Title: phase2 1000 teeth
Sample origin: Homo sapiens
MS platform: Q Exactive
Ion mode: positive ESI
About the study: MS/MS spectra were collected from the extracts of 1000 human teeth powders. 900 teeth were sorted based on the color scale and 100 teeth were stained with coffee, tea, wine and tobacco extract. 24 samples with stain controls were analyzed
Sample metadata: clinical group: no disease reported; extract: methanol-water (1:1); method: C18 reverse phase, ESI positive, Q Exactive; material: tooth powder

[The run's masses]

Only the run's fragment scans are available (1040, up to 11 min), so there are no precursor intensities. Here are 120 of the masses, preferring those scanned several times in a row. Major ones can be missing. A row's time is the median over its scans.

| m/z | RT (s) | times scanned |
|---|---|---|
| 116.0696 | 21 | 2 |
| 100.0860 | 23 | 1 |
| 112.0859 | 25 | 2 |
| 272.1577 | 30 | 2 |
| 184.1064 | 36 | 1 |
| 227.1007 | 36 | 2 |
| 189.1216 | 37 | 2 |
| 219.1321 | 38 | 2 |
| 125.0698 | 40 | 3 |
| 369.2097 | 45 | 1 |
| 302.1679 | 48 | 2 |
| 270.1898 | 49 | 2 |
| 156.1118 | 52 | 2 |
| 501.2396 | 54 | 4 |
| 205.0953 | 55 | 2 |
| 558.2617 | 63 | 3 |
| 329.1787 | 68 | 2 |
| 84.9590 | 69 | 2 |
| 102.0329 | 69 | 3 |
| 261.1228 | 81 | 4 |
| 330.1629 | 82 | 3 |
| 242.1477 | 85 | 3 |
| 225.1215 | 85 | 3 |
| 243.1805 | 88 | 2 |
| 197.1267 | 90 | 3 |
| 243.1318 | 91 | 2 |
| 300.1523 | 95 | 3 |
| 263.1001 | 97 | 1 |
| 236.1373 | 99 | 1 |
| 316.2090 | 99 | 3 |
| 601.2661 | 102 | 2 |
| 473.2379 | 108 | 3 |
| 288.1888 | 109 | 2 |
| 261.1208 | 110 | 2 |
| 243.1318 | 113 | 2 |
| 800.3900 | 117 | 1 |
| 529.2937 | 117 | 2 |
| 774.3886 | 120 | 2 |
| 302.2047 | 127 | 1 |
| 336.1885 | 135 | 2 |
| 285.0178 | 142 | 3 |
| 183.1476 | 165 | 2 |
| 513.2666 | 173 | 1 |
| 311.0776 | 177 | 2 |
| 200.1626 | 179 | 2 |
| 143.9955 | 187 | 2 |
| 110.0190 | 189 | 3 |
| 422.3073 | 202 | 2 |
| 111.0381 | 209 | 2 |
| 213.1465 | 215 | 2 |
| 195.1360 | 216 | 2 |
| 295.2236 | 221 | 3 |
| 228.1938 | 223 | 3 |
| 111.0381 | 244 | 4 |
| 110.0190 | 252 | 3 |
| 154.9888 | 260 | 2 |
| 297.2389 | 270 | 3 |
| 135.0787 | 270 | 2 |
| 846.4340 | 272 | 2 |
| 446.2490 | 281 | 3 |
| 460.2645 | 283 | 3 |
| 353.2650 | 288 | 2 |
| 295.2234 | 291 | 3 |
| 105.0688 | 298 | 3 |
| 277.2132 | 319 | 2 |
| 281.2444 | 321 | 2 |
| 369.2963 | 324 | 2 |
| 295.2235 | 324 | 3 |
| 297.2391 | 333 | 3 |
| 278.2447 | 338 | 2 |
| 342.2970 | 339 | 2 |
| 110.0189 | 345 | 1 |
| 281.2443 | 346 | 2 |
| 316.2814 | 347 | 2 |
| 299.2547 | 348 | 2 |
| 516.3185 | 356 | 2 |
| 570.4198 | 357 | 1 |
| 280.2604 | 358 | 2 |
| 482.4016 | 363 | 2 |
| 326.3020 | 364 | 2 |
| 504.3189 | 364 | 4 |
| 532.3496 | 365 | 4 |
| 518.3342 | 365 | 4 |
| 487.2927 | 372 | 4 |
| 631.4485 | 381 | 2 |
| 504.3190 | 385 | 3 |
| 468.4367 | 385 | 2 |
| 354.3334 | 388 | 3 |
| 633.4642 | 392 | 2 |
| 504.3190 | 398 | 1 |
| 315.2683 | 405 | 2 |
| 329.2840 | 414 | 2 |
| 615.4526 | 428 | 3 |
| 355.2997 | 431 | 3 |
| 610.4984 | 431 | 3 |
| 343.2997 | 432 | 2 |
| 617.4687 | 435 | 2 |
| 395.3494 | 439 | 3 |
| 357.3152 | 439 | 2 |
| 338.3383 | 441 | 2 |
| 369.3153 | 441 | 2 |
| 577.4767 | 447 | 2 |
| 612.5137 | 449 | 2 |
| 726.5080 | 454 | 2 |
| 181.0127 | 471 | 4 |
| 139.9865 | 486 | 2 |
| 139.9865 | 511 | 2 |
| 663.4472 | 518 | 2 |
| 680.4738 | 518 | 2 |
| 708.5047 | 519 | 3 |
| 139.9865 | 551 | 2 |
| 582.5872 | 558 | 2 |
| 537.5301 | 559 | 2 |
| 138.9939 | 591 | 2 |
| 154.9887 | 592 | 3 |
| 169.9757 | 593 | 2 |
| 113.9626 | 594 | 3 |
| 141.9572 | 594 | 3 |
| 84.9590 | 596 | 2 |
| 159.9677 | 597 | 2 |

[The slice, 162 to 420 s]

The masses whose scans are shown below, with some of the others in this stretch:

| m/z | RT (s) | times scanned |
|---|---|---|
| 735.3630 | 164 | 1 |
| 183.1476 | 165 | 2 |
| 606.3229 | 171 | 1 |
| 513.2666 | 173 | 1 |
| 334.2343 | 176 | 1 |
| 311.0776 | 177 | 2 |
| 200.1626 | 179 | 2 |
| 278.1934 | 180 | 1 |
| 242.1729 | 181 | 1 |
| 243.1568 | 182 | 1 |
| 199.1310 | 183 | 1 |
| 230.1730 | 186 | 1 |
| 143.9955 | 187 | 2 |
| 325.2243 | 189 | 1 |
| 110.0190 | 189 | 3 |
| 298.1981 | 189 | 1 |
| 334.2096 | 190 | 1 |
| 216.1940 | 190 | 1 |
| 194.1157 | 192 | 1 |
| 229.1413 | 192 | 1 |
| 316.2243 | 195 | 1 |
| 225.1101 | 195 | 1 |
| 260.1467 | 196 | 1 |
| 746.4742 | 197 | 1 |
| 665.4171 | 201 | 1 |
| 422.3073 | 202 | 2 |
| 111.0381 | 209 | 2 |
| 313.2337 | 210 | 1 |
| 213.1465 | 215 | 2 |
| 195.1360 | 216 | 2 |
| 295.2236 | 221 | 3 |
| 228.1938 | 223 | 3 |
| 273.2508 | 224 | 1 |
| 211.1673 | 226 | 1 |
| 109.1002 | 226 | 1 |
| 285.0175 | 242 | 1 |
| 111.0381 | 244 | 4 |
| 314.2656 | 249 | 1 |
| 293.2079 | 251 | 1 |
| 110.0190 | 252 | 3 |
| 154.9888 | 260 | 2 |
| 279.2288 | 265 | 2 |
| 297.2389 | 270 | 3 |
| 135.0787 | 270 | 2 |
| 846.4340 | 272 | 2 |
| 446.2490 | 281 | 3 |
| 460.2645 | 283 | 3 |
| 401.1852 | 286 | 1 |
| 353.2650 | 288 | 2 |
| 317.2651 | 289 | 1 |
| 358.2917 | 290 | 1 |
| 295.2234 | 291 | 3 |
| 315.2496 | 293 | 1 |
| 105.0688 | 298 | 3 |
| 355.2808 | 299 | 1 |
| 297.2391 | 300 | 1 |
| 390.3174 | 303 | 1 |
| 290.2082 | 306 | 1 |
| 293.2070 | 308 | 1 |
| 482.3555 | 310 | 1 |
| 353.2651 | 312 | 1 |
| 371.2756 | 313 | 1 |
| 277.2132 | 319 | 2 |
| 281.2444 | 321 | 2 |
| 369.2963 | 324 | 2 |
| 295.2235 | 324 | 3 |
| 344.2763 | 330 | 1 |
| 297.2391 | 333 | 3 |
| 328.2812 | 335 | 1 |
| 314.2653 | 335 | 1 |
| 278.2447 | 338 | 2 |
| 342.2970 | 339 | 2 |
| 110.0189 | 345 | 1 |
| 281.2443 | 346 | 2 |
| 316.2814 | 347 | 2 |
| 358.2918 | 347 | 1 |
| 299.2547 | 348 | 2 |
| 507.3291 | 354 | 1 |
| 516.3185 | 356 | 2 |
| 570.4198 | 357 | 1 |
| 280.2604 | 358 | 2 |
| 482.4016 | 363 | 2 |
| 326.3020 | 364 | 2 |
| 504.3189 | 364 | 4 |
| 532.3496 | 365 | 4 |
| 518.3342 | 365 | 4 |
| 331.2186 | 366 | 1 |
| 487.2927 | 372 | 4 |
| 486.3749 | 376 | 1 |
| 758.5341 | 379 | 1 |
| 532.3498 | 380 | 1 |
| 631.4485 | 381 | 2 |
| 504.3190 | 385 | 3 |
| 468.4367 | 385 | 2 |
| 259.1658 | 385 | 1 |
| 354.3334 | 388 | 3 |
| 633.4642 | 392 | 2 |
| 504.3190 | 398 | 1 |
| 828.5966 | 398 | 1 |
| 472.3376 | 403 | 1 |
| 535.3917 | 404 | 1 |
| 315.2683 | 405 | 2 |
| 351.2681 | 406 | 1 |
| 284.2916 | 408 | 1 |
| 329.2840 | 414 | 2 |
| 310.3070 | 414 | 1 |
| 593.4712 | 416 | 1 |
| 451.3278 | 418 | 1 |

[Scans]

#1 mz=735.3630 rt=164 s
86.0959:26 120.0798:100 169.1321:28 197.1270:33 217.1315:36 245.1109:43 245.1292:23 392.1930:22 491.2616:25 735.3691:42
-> Fragments: 245.1109 C10H17N2O5+, 217.1315 C13H17N2O+, 197.1270 C10H17N2O2+, 120.0798 C8H10N+. Ion C38H51N6O9+, likely [M+H]+ of C38H50N6O9; structure open. Estimated probability 0.97. Likely class: Carboxylic acids and derivatives.
Structure candidates for C38H50N6O9 [M+H]+, most likely first: CC(C)C(N)C(=O)N1CCCC1C(=O)NC(Cc1ccccc1)C(=O)NC(Cc1ccccc1)C(=O)N1CCCC1C(=O)NC(CCC(=O)O)C(=O)O (in silico) (0.18); not listed (0.82)

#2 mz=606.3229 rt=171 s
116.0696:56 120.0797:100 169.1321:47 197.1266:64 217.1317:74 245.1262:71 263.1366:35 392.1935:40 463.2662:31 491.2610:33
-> Assigned product ions: 217.1317 C13H17N2O+, 120.0797 C8H10N+. Ion C33H44N5O6+, likely [M+H]+ of C33H43N5O6; structure open. Estimated probability 1.00. Likely class: Polypeptides.
Structure candidates for C33H43N5O6 [M+H]+, most likely first: CC(C)C(N)C(=O)N1CCCC1C(=O)NC(Cc1ccccc1)C(=O)NC(Cc1ccccc1)C(=O)N1CCCC1C(=O)O (in silico) (0.22); not listed (0.78)

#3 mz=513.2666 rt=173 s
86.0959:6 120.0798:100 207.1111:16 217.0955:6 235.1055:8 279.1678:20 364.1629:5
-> Fragment formulas: 279.1678 C15H23N2O3+, 207.1111 C11H15N2O2+, 120.0798 C8H10N+. Ion C27H37N4O6+, likely [M+H]+ of C27H36N4O6; structure open. Estimated probability 0.99.
Structure candidates for C27H36N4O6 [M+H]+, most likely first: CC(C)CC(NC(=O)C(Cc1ccccc1)NC(=O)C(CO)NC(=O)C(N)Cc1ccccc1)C(=O)O (in silico) (0.07); CCC(C)C(NC(=O)C(Cc1ccccc1)NC(=O)C(CO)NC(=O)C(N)Cc1ccccc1)C(=O)O (in silico) (0.03); not listed (0.90)

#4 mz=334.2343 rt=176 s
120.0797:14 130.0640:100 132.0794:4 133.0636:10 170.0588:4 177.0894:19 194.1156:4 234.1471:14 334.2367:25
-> Peaks explained: 234.1471 C14H20NO2+, 177.0894 C11H13O2+, 130.0640 C9H8N+, 120.0797 C8H10N+. Ion C20H32NO3+, likely [M+H]+ of C20H31NO3; structure open. Estimated probability 0.83.

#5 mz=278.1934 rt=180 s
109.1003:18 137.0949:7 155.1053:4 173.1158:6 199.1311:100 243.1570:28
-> Fragment formulas: 243.1570 C13H23O4+, 199.1311 C11H19O3+, 173.1158 C9H17O3+, 137.0949 C9H13O+, 109.1003 C8H13+. The ion is C13H28NO5+. Estimated probability 1.00. Likely class: Fatty Acyls.

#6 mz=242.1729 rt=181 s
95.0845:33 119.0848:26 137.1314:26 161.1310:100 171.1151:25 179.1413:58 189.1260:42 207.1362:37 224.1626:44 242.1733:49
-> Peaks explained: 224.1626 C13H22NO2+, 189.1260 C13H17O+, 179.1413 C12H19O+, 161.1310 C12H17+. The ion is C13H24NO3+. Estimated probability 0.99.

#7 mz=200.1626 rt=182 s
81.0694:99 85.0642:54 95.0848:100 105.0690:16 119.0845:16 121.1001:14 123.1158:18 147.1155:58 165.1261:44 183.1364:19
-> Fragment formulas: 183.1364 C11H19O2+, 165.1261 C11H17O+, 147.1155 C11H15+, 95.0848 C7H11+, 85.0642 C5H9O+, 81.0694 C6H9+. The ion is C11H22NO2+. Estimated probability 0.96.

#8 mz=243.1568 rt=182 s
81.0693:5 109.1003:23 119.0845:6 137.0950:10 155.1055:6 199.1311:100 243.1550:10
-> Fragment formulas: 199.1311 C11H19O3+, 109.1003 C8H13+. The ion is C13H23O4+. Estimated probability 0.98.
Structure candidates for C13H22O4 [M+H]+, most likely first: ethenyl 8-(1,3-dioxolan-2-yl)octanoate, C=COC(=O)CCCCCCCC1OCCO1 (0.26); C=COCCOC(=O)CCCCCCCC=O (in silico) (0.07); O=C1CCCCCCC=COCCOCCO1 (in silico) (0.04); not listed (0.63)

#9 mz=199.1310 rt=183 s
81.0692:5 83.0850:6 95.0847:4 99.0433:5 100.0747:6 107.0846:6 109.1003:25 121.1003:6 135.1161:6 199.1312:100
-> Fragment formulas: 135.1161 C10H15+, 121.1003 C9H13+, 109.1003 C8H13+, 107.0846 C8H11+, 83.0850 C6H11+, 81.0692 C6H9+. Formula only (level 4): ion C11H19O3+; adduct uncertain.

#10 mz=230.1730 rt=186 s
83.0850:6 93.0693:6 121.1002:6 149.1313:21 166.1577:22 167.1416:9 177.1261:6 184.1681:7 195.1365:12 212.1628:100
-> Assigned ions: 212.1628 C12H22NO2+, 166.1577 C11H20N+. Ion C12H24NO3+, likely [M+H]+ of C12H23NO3; structure open. Estimated probability 0.98. Likely class: Fatty Acyls.
Structure candidates for C12H23NO3 [M+H]+, most likely first: 12-amino-12-oxododecanoic acid, NC(=O)CCCCCCCCCCC(=O)O (in silico) (0.21); not listed (0.79)

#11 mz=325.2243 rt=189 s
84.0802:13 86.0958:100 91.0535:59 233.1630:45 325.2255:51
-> Losses: C7H8 (toluene) to 233.1630. Marker ions: 91.0535 benzyl/tropylium. [M]+ of Denatonium (C21H29N2O); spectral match. c1(C)cccc(C)c1NC(=O)C[N+](CC)(CC)Cc1ccccc1. Belongs to Organic acids and derivatives / Carboxylic acids and derivatives.

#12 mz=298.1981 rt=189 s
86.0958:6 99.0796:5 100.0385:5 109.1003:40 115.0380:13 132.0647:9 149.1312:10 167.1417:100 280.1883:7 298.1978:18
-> Fragments: 280.1883 C16H26NO3+, 167.1417 C11H19O+, 149.1312 C11H17+, 132.0647 C5H10NO3+, 115.0380 C5H7O3+, 109.1003 C8H13+. Ion formula probably C16H28NO4+. Estimated probability 0.85.

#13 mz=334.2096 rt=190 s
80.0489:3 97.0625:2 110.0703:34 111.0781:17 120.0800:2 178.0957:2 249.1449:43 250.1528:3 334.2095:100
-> Assigned ions: 250.1528 C13H20N3O2+, 110.0703 C5H8N3+, 80.0489 C5H6N+. Level 4: C18H27N3O3 | [M+H]+.

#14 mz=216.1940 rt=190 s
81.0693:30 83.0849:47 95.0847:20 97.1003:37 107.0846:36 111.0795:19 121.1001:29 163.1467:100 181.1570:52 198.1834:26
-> Assigned product ions: 181.1570 C12H21O+, 163.1467 C12H19+, 107.0846 C8H11+, 97.1003 C7H13+, 83.0849 C6H11+, 81.0693 C6H9+. The ion is C12H26NO2+. Estimated probability 1.00.

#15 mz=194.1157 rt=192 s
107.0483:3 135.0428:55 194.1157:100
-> Assigned product ions: 135.0428 C8H7O2+, 107.0483 C7H7O+. The ion is C11H16NO2+. Estimated probability 0.99.

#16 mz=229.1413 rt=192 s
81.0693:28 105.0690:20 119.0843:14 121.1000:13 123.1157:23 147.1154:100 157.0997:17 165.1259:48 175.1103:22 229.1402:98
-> Fragment formulas: 165.1259 C11H17O+, 147.1154 C11H15+, 123.1157 C9H15+, 81.0693 C6H9+. Level 3: C12H20O4 | [M+H]+ | FA 12:2;O2 or isomer.

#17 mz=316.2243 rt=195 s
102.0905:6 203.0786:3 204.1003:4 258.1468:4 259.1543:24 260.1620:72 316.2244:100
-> Fragment formulas: 260.1620 C16H22NO2+, 258.1468 C16H20NO2+, 204.1003 C12H14NO2+, 102.0905 C5H12NO+. The ion is C20H30NO2+. Estimated probability 0.96.

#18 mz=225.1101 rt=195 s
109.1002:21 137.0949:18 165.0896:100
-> Fragment formulas: 165.0896 C10H13O2+, 109.1002 C8H13+. Ion C12H17O4+, likely [M+H]+ of C12H16O4; structure open. Estimated probability 0.97.
Structure candidates for C12H16O4 [M+H]+, most likely first: COC(=O)C12CCC(C)(C(=O)C1=O)C2(C)C (0.25); CC(=O)OC1CC2C(=O)C(=O)C1(C)C2(C)C (0.25); methyl 5-methyl-2,6-dioxobicyclo[3.3.1]nonane-1-carboxylate, COC(=O)C12CCC(=O)C(C)(CCC1=O)C2 (0.12); C=C(C)C1(C(=O)OC)CCC(=O)C(C)C1=O (0.09); not listed (0.29)

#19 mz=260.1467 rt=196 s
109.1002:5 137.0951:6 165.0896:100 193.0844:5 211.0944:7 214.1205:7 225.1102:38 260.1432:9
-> Fragment formulas: 225.1102 C12H17O4+, 211.0944 C11H15O4+, 165.0896 C10H13O2+, 137.0951 C9H13O+. The ion is C12H22NO5+. Estimated probability 1.00.

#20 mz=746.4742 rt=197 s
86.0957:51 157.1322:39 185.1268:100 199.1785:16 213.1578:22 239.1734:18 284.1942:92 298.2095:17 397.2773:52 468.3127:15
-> Assigned product ions: 284.1942 C14H26N3O3+, 185.1268 C9H17N2O2+. Ion C38H64N7O8+, likely [M+H]+ of C38H63N7O8; structure open. Estimated probability 0.99. Likely class: Polypeptides.

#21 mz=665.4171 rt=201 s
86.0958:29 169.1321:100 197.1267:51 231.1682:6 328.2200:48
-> Assigned product ions: 328.2200 C16H30N3O4+, 231.1682 C11H23N2O3+, 197.1267 C10H17N2O2+, 169.1321 C9H17N2O+, 86.0958 C5H12N+. Ion C33H57N6O8+, likely [M+H]+ of C33H56N6O8; structure open. Estimated probability 0.98.

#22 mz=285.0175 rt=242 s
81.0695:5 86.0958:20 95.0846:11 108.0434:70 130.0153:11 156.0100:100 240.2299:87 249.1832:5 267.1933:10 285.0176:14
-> By mass alone: 108.0434 C6H6NO+. Formula: undetermined. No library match.

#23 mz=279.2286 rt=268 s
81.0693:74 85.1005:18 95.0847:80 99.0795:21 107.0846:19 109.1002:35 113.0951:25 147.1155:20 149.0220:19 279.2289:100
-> Fragments: 95.0847 C7H11+, 81.0693 C6H9+. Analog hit: FA 20:2 | [M+H]+ | delta -30.0470 | -C2H6. Ion C18H31O2+, neutral C18H30O2. The link is tentative.

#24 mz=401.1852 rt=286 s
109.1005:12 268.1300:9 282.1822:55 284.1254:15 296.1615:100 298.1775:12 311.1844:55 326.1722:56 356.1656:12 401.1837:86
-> Losses from the precursor: CH3NO to 356.1656. Ranked ion formulas (unconfirmed): C22H29N2O3S+, score 0.67. The first would be C22H28N2O3S as [M+H]+. Assuming C22H29N2O3S+: assigned product ions: 326.1722 C20H24NO3+, 296.1615 C19H22NO2+, 284.1254 C17H18NO3+, 282.1822 C19H24NO+. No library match.

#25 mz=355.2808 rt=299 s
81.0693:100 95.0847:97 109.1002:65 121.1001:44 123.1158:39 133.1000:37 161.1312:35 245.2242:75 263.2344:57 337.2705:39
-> Losses from the precursor: H2O to 337.2705. Assigned product ions: 245.2242 C18H29+, 109.1002 C8H13+, 95.0847 C7H11+, 81.0693 C6H9+. Ion C21H39O4+, likely [M+H]+ of C21H38O4; structure open. Estimated probability 0.95.

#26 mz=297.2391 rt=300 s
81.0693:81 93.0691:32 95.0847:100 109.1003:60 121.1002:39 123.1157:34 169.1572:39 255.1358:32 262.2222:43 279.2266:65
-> Ion formula probably C18H33O3+. This scan alone may not settle the call. Estimated probability 0.90.

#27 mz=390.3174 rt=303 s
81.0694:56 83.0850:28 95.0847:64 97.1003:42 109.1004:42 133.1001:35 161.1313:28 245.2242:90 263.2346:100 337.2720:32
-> Peaks explained: 263.2346 C18H31O+, 245.2242 C18H29+. Likely the lipid MG 18:1;O (C21H40O5, [M+NH4]+). Estimated probability 0.76.

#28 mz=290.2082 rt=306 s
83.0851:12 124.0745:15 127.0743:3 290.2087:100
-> Peaks explained: 127.0743 C7H11O2+, 124.0745 C7H10NO+, 83.0851 C6H11+. [M+H]+ of C18H27NO2, probably Acoltremon, COc1ccc(NC(=O)C2CC(C)CCC2C(C)C)cc1. Estimated probability 0.83.
Structure candidates for C18H27NO2 [M+H]+, most likely first: Acoltremon, COc1ccc(NC(=O)C2CC(C)CCC2C(C)C)cc1 (0.83); not listed (0.17)

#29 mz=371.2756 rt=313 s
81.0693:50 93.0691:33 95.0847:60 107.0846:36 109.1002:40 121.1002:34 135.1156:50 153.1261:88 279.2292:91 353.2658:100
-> Fragment formulas: 353.2658 C21H37O4+, 279.2292 C18H31O2+. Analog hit: MG 18:2 | [M+H]+ | delta +15.9949 | +O. So [M+H]+ of C21H38O5. The scaffold is a hypothesis.

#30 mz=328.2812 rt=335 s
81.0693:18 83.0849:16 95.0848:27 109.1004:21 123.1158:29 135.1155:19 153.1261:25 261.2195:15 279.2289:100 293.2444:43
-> Fragments: 293.2444 C19H33O2+, 279.2289 C18H31O2+, 123.1158 C9H15+. The ion is C19H38NO3+. Estimated probability 1.00. Likely class: Fatty Acyls.

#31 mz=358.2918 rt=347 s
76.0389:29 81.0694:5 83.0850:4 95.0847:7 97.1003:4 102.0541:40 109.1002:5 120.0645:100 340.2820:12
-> Losses: H2O (water) to 340.2820. [M+H]+ of C20H39NO4. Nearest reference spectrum Thr-C16:0, O=C(O)C(NC(=O)CCCCCCCCCCCCCCC)C(C)O; the fit is partial, so an isomer is as likely. The spectrum does not place double bonds or branches.

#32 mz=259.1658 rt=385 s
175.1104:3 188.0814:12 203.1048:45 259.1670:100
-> Fragments: 203.1048 C13H15O2+, 175.1104 C12H15O+. The ion is C17H23O2+. May be an in-source fragment. Estimated probability 0.99.

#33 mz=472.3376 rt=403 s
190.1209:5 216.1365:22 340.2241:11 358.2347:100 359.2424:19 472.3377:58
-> Peaks explained: 358.2347 C22H32NO3+, 216.1365 C14H18NO+. Ion formula probably C29H46NO4+. Estimated probability 0.65.

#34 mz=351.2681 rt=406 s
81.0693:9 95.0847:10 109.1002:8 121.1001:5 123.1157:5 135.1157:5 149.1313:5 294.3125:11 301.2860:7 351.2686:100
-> By mass alone: 135.1157 C10H15+, 123.1157 C9H15+, 109.1002 C8H13+, 95.0847 C7H11+, 81.0693 C6H9+. Formula: undetermined. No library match.

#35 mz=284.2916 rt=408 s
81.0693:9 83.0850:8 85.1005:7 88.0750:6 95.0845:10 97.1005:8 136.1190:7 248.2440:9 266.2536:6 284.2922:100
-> Peaks explained: 95.0845 C7H11+, 83.0850 C6H11+, 81.0693 C6H9+. Ion C18H38NO+, likely [M+H]+ of C18H37NO; structure open. Estimated probability 0.80.

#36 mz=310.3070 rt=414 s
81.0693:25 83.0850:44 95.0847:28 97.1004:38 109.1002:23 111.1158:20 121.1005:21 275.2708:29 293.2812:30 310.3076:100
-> Assigned ions: 293.2812 C20H37O+, 97.1004 C7H13+, 83.0850 C6H11+. The ion is C20H40NO+. Estimated probability 1.00.

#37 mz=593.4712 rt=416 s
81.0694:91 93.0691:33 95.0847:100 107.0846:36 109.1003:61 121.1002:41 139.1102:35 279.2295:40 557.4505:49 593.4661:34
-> Assigned ions: 557.4505 C36H61O4+, 109.1003 C8H13+, 95.0847 C7H11+, 81.0694 C6H9+. Ion formula probably C36H65O6+. Estimated probability 0.78.

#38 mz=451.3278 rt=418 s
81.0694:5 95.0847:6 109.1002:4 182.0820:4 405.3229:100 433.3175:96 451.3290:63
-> Assigned ions: 433.3175 C29H41N2O+, 405.3229 C28H41N2+, 95.0847 C7H11+. Ion C29H43N2O2+, likely [M+H]+ of C29H42N2O2; structure open. Estimated probability 0.94.
Structure candidates for C29H42N2O2 [M+H]+, most likely first: O=C(O)CCCCCCCCCCCCCCCCCc1nccc2c1[nH]c1ccccc12 (in silico) (0.13); not listed (0.87)

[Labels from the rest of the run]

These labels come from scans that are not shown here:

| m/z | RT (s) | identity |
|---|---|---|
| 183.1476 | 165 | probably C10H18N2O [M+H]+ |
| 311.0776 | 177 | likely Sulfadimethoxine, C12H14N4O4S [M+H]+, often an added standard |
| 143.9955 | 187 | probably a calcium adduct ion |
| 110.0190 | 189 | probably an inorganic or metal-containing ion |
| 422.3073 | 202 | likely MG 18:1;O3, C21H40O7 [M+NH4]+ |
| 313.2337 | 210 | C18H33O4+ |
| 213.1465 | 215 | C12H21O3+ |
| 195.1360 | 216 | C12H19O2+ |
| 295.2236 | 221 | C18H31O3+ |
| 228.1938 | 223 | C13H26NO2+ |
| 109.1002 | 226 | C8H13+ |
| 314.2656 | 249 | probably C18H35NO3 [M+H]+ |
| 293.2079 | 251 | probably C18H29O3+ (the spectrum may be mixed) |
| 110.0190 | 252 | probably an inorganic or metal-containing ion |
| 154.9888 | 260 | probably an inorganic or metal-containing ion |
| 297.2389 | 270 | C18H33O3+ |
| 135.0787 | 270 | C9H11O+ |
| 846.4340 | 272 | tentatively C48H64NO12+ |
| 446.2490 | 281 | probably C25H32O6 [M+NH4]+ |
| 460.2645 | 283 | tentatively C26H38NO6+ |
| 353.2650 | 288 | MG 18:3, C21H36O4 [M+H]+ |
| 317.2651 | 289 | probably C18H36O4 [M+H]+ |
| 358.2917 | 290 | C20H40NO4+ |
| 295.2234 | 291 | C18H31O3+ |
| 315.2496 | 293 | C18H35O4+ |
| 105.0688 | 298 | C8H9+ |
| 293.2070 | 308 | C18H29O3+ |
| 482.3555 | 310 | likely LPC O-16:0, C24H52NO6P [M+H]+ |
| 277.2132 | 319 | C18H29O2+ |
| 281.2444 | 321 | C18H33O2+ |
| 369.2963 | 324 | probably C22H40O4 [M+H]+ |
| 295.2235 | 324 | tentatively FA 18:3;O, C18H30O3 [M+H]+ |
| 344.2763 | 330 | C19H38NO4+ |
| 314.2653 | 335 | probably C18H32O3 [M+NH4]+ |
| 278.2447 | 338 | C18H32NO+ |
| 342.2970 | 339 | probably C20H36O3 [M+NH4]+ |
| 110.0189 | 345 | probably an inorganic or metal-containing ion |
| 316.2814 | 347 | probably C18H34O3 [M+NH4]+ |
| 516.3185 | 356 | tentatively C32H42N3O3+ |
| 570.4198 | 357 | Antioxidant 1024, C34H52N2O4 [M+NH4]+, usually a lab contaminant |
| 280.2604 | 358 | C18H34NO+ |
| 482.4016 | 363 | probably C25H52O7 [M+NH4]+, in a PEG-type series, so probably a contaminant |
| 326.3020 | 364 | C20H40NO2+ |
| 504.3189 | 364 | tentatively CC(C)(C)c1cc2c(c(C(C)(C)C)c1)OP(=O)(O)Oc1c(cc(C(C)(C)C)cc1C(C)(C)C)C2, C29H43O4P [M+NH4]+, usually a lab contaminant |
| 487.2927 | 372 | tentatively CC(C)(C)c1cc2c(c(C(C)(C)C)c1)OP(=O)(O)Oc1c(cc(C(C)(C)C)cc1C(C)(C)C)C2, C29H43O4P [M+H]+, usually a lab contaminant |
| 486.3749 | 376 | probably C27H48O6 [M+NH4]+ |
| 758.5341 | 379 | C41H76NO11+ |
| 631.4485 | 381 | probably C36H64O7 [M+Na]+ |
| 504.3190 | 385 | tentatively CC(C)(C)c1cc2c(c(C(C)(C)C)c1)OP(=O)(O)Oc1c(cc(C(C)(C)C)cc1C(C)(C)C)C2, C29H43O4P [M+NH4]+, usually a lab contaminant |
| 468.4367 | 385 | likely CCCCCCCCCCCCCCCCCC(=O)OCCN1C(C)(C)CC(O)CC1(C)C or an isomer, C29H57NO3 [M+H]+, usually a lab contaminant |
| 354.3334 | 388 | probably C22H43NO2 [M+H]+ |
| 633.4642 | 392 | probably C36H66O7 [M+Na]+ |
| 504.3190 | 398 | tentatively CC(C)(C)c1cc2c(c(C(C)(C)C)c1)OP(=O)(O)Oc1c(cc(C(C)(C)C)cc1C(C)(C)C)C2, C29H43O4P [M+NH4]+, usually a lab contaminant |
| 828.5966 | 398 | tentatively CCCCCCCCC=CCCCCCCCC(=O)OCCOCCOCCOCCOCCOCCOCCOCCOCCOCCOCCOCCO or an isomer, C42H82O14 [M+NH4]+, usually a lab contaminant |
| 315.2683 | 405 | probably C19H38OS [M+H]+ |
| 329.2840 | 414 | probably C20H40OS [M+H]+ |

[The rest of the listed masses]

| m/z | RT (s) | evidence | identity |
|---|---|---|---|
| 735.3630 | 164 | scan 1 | probably C38H50N6O9 [M+H]+ |
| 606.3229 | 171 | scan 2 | probably C33H43N5O6 [M+H]+ |
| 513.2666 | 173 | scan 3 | probably C27H36N4O6 [M+H]+ |
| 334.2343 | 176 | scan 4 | probably C20H31NO3 [M+H]+ |
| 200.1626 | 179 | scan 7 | C11H22NO2+ |
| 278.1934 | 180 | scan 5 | C13H28NO5+ |
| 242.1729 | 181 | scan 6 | C13H24NO3+ |
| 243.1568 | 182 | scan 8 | C13H23O4+ |
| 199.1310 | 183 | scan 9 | C11H19O3+ |
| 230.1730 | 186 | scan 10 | probably C12H23NO3 [M+H]+ |
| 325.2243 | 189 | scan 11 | putatively Denatonium, C21H29N2O [M]+, usually a lab contaminant |
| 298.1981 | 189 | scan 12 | tentatively C16H28NO4+ |
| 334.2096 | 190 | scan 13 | probably C18H27N3O3 [M+H]+ |
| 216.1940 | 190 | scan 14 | C12H26NO2+ |
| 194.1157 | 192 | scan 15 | C11H16NO2+ |
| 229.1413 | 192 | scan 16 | tentatively FA 12:2;O2 or an isomer, C12H20O4 [M+H]+ |
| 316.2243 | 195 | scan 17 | C20H30NO2+ |
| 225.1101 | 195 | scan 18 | probably C12H16O4 [M+H]+ |
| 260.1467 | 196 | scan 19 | C12H22NO5+ |
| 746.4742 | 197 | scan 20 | probably C38H63N7O8 [M+H]+ |
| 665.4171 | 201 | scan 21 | probably C33H56N6O8 [M+H]+ |
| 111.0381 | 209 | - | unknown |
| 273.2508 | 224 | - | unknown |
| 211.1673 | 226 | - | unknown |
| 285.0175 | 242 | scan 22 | unknown |
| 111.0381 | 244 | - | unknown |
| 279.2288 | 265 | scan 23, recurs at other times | probably C18H30O2 [M+H]+ (perhaps background, or a peak's tail) |
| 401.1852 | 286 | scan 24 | unknown |
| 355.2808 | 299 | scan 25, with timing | probably [M+H-H2O]+ of the molecule that gives 390.3174 (likely MG 18:1;O) |
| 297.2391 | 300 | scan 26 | tentatively C18H33O3+ |
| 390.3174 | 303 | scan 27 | likely MG 18:1;O, C21H40O5 [M+NH4]+ |
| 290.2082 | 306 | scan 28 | likely Acoltremon, C18H27NO2 [M+H]+ |
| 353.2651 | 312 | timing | probably [M+H-H2O]+ of the molecule that gives 371.2756 (C21H38O5) |
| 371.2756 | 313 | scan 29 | probably C21H38O5 [M+H]+ |
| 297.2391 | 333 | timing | probably [M+H]+ of the molecule that gives 314.2653 (C18H32O3) |
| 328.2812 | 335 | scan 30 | C19H38NO3+ |
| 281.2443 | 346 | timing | probably [M+H-H2O]+ of the molecule that gives 316.2814 (C18H34O3) |
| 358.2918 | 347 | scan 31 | tentatively Thr-C16:0 or an isomer, C20H39NO4 [M+H]+ |
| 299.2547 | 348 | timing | probably [M+H]+ of the molecule that gives 316.2814 (C18H34O3) |
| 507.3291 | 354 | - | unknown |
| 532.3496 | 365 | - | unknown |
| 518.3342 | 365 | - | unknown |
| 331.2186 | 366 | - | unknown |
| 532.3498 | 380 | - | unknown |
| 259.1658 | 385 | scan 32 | C17H23O2+ |
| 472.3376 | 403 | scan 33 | tentatively C29H46NO4+ |
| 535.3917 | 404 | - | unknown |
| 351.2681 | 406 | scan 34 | unknown |
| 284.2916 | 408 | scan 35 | probably C18H37NO [M+H]+ |
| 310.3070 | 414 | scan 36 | C20H40NO+ |
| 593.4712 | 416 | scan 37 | tentatively C36H65O6+ |
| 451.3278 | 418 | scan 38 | probably C29H42N2O2 [M+H]+ |

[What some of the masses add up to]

- At 303 s, 2 masses probably come from one molecule, likely MG 18:1;O (C21H40O5): 390.3174 [M+NH4]+ and 355.2808 [M+H-H2O]+.
- At 313 s, 2 masses probably come from one molecule, C21H38O5: 371.2756 [M+H]+ and 353.2651 [M+H-H2O]+.
- At 335 s, 2 masses probably come from one molecule, C18H32O3: 314.2653 [M+NH4]+ and 297.2391 [M+H]+.
- At 347 s, 3 masses probably come from one molecule, C18H34O3: 316.2814 [M+NH4]+, 299.2547 [M+H]+ and 281.2443 [M+H-H2O]+.